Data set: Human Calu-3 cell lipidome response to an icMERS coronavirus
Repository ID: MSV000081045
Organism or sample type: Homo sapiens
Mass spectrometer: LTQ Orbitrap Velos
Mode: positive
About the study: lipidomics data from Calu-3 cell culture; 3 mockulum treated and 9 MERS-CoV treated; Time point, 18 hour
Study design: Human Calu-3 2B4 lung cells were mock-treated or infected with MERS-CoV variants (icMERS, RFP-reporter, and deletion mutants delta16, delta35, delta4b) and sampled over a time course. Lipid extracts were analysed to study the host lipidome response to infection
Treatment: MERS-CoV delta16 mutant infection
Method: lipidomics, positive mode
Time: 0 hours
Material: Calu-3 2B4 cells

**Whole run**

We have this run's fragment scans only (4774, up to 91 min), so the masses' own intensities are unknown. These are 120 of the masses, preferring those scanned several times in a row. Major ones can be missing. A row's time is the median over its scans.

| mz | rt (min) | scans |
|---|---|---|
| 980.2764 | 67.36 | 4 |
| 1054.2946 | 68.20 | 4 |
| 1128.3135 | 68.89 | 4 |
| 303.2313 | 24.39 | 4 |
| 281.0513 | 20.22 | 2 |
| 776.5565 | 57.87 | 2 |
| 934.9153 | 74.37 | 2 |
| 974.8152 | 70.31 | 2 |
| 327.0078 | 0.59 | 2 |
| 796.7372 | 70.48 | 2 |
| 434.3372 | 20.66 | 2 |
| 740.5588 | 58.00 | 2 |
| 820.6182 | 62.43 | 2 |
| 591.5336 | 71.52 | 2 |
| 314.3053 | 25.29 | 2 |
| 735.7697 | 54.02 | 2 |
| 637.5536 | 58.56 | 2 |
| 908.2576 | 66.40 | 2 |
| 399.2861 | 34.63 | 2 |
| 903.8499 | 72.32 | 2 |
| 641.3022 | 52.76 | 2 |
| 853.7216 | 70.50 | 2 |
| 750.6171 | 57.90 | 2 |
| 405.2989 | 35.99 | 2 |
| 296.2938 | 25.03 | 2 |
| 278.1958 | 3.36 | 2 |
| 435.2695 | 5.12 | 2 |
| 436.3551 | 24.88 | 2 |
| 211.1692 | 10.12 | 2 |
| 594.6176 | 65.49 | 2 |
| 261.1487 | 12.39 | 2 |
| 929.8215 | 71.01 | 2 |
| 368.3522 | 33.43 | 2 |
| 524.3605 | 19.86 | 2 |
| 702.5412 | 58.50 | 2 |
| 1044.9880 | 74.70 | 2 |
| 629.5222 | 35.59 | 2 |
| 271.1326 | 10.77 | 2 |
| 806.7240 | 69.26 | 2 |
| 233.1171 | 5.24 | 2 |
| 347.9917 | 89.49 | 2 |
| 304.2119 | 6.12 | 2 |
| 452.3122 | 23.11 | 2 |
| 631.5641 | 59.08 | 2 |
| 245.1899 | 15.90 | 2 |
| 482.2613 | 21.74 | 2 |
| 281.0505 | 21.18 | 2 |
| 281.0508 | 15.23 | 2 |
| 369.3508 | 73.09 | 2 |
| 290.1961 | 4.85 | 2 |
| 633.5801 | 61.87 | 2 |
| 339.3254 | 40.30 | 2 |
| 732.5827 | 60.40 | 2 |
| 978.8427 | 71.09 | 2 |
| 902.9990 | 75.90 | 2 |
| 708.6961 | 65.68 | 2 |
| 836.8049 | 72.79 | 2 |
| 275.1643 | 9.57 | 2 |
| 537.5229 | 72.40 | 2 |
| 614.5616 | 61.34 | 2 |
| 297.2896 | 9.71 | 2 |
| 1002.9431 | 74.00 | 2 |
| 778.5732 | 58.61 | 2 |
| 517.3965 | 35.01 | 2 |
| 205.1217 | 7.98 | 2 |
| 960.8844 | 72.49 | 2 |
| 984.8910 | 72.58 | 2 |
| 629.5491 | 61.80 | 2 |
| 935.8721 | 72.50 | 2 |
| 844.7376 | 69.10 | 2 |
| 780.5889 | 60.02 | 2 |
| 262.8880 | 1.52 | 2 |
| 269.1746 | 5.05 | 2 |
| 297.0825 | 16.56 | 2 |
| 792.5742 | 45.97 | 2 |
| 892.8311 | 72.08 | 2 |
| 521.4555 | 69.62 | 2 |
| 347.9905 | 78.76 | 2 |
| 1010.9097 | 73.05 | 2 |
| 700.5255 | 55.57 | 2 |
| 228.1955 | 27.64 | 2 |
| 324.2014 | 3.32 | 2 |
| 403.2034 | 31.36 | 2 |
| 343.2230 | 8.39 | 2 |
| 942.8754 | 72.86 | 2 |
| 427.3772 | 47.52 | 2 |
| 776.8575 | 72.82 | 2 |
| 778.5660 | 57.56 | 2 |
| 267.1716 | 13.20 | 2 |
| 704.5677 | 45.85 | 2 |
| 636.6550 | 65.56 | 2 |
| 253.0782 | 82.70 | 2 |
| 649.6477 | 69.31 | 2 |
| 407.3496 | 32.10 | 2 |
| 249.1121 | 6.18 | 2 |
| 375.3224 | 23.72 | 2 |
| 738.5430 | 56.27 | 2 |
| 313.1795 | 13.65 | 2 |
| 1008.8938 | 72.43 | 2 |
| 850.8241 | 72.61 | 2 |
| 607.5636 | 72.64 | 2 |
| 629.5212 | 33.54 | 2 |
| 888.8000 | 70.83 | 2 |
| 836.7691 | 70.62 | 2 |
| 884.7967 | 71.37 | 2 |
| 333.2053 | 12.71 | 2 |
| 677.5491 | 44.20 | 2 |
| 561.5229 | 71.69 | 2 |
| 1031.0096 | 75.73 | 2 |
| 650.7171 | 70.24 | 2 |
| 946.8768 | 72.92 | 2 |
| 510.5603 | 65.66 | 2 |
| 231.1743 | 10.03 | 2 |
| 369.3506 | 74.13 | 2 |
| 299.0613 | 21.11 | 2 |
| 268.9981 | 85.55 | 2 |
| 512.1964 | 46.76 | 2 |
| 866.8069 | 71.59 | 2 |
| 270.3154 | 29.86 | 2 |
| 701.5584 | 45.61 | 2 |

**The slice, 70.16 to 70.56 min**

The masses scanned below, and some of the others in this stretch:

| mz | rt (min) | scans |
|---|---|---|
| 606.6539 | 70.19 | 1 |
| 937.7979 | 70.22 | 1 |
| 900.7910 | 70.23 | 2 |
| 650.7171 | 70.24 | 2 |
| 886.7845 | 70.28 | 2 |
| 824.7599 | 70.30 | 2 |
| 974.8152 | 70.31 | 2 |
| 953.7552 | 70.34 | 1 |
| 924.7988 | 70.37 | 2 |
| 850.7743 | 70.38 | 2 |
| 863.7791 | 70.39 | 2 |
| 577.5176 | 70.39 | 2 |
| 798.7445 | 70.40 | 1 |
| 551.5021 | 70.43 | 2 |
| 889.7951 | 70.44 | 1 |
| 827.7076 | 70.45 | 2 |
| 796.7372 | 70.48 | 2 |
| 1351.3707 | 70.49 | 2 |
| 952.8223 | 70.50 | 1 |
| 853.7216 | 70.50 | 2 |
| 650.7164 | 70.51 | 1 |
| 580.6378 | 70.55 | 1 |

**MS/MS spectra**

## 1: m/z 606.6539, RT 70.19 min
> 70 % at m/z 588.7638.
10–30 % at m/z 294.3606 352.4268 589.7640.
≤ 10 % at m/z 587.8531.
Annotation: Reads as inorganic or metal-containing ion.

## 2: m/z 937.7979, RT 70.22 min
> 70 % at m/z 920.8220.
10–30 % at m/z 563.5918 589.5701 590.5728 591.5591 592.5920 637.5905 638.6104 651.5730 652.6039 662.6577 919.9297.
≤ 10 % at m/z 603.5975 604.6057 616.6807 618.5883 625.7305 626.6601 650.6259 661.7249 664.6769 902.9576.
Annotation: Best ion formula, uncertain: C59H105N2O6+. This ion alone may not settle the call.

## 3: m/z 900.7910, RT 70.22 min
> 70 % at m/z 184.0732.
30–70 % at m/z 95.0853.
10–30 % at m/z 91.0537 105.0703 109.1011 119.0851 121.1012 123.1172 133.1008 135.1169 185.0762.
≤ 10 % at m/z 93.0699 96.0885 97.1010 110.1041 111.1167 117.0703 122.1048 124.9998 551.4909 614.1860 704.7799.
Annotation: Low-mass fragments fit 135.1169 C10H15+, 133.1008 C10H13+, 123.1172 C9H15+, 121.1012 C9H13+, 119.0851 C9H11+, 117.0703 C9H9+, 111.1167 C8H15+, 109.1011 C8H13+, 105.0703 C8H9+, 97.1010 C7H13+, 95.0853 C7H11+, 93.0699 C7H9+, 91.0537 C7H7+.

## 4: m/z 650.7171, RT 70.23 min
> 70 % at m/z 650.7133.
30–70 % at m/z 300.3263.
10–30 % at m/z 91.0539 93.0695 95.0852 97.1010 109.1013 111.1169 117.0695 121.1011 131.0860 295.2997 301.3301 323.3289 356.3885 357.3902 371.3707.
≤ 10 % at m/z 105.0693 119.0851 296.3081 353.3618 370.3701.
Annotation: Ranked ion formulas (unconfirmed): C44H92NO+ 0.48. Low-mass fragments fit 131.0860 C10H11+, 121.1011 C9H13+, 119.0851 C9H11+, 117.0695 C9H9+, 111.1169 C8H15+, 109.1013 C8H13+, 105.0693 C8H9+, 97.1010 C7H13+, 95.0852 C7H11+, 93.0695 C7H9+, 91.0539 C7H7+. Commonly read as 91.0539 (benzyl or tropylium), though other structures fit.

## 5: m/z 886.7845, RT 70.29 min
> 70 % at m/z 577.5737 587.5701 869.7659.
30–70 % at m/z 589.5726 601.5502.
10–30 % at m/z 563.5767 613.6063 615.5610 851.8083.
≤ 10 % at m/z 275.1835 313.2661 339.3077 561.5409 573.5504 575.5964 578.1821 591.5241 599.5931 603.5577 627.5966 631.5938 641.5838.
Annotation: Best ion formula, uncertain: C56H104NO6+.

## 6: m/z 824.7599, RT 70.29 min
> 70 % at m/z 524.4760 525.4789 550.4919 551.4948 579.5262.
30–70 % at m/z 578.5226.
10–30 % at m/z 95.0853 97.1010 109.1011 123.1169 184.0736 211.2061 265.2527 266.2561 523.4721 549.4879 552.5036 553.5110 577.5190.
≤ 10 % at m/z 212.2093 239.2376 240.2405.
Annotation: Best ion formula, uncertain: C51H100NO6+. The selected precursor is its M+2 isotope peak.

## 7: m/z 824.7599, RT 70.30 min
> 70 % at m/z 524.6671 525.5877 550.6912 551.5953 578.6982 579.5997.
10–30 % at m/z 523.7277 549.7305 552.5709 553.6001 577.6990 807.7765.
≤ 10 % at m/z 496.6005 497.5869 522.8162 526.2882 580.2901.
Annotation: Best ion formula, uncertain: C51H100NO6+. The selected precursor is its M+2 isotope peak.

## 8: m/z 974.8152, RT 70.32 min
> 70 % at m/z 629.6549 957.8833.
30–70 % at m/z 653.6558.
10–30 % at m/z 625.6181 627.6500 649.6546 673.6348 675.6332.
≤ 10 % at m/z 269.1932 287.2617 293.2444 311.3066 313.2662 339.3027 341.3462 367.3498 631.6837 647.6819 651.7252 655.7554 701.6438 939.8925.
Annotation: Best ion formula, uncertain: C63H108NO6+.

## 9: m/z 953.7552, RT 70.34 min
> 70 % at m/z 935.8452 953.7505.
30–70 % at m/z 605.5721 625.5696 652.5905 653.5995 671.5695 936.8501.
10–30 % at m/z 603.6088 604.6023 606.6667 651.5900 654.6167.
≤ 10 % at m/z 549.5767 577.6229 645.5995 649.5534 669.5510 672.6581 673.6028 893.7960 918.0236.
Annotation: The ion is C61H102NaO6+. This scan alone may not settle the call.

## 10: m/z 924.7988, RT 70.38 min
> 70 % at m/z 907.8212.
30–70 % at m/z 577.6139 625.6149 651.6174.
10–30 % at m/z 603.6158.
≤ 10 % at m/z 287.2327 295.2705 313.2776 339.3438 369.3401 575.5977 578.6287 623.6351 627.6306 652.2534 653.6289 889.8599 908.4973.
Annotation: Best ion formula, uncertain: C59H106NO6+. Class: Glycerolipids.

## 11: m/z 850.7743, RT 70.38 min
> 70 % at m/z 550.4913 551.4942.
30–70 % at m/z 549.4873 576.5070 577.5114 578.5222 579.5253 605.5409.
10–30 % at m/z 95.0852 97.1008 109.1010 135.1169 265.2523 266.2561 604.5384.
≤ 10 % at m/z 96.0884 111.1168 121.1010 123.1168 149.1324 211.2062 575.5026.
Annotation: Best ion formula, uncertain: C53H102NO6+. The selected precursor is its M+2 isotope peak.

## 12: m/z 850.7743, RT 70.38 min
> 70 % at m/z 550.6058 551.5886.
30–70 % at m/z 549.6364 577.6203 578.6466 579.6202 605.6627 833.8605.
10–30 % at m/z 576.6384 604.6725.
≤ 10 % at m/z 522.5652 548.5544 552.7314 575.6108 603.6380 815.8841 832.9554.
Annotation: Best ion formula, uncertain: C53H102NO6+. The selected precursor is its M+2 isotope peak.

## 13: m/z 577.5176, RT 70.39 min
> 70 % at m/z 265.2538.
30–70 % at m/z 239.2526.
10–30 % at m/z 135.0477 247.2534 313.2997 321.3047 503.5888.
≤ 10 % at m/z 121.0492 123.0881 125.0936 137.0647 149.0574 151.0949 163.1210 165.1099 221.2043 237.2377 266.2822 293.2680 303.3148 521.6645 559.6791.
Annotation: Best ion formula, uncertain: C37H69O4+.

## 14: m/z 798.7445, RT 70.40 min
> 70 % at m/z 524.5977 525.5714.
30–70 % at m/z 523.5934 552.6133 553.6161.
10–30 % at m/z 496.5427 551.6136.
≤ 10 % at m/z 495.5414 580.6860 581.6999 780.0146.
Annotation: Best ion formula, uncertain: C49H98NO6+. The selected precursor is its M+2 isotope peak.

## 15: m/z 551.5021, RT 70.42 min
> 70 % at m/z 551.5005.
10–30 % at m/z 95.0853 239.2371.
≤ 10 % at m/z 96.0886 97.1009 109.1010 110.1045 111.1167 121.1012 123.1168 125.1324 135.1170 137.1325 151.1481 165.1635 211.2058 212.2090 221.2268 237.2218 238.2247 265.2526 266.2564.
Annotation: The ion is C35H67O4+. Class: Glycerolipids.
Peaks: m/z 551.5005 precursor; m/z 265.2526 C18H33O+; m/z 239.2371 C16H31O+; m/z 237.2218 C16H29O+; m/z 221.2268 C16H29+; m/z 211.2058 C14H27O+; m/z 165.1635 C12H21+; m/z 151.1481 C11H19+; m/z 137.1325 C10H17+; m/z 135.1170 C10H15+; m/z 125.1324 C9H17+; m/z 123.1168 C9H15+; m/z 121.1012 C9H13+; m/z 111.1167 C8H15+; m/z 109.1010 C8H13+; m/z 97.1009 C7H13+; m/z 95.0853 C7H11+

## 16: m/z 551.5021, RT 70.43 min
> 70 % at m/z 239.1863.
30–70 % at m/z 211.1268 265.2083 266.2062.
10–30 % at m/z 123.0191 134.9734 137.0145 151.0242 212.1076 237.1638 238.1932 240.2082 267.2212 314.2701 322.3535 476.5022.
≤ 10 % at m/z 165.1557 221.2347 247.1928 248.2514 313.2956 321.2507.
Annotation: The ion is C35H67O4+. This scan alone may not settle the call.

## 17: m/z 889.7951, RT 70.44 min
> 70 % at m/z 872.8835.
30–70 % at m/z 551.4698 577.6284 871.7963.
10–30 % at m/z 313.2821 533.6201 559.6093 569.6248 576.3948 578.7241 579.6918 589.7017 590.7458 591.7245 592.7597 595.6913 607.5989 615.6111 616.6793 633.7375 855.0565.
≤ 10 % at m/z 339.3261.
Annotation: Best ion formula, uncertain: C55H105N2O6+. This ion alone may not settle the call.

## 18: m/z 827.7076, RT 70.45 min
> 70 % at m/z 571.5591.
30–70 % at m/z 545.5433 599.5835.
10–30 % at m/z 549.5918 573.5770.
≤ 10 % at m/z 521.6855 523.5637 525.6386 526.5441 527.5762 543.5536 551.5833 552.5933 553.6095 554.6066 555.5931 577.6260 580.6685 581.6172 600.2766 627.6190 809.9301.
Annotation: The ion is C51H96NaO6+. This scan alone may not settle the call.

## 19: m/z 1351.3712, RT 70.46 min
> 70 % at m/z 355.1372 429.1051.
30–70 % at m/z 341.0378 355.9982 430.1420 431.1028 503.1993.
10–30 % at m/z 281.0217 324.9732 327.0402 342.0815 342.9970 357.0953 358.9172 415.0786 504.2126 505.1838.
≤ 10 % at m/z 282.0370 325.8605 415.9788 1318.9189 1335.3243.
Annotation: Reads as siloxane background ion. This scan alone may not settle the call.

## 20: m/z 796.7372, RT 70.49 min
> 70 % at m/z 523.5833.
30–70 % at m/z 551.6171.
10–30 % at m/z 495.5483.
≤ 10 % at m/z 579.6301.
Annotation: Best ion formula, uncertain: C49H98NO6+. This scan alone may not settle the call.

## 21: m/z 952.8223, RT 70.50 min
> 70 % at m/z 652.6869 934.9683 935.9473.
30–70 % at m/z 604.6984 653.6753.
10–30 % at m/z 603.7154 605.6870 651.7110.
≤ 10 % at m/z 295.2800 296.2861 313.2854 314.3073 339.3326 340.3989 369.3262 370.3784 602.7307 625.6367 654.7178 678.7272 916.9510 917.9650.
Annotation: The ion is C61H108NO6+. The selected precursor is its M+2 isotope peak.

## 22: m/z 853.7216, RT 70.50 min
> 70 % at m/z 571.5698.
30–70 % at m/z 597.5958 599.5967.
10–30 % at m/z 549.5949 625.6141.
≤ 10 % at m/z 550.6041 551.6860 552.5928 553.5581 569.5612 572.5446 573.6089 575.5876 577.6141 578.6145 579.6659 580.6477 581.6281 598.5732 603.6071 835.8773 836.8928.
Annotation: The ion is C53H98NaO6+. Class: Glycerolipids. This scan alone may not settle the call.
Peaks: m/z 625.6141 C40H81O4+; m/z 599.5967 C38H79O4+; m/z 549.5949 C38H77O+

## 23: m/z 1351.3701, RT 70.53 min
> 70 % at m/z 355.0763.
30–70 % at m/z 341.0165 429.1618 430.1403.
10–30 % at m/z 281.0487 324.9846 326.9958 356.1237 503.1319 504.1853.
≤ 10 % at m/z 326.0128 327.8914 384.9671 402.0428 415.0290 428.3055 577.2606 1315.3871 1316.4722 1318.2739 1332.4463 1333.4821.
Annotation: Reads as siloxane background ion. This scan alone may not settle the call.

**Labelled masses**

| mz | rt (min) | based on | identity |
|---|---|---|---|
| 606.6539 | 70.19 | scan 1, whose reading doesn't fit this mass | unassigned |
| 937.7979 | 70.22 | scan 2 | tentatively C59H105N2O6+ |
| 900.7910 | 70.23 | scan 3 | unassigned |
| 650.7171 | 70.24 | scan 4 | unassigned |
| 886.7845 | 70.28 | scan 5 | tentatively C56H104NO6+ |
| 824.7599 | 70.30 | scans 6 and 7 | perhaps an isotope peak of C51H100NO6+ |
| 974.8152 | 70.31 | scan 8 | tentatively C63H108NO6+ |
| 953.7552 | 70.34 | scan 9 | probably C61H102NaO6+ |
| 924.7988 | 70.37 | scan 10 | tentatively C59H106NO6+ |
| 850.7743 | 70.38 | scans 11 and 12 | perhaps an isotope peak of C53H102NO6+ |
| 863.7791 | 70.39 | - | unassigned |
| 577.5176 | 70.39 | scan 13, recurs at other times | tentatively C37H69O4+ (perhaps background, or a peak's tail) |
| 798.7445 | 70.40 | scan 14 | perhaps an isotope peak of C49H98NO6+ |
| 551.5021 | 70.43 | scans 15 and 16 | C35H67O4+ |
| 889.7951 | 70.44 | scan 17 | tentatively C55H105N2O6+ |
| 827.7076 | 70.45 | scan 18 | probably C51H96NaO6+ |
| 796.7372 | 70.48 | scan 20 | tentatively C49H98NO6+ |
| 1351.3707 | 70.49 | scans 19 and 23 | probably a siloxane background ion |
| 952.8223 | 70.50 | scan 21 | perhaps an isotope peak of C61H108NO6+ |
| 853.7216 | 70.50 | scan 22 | probably C53H98NaO6+ |
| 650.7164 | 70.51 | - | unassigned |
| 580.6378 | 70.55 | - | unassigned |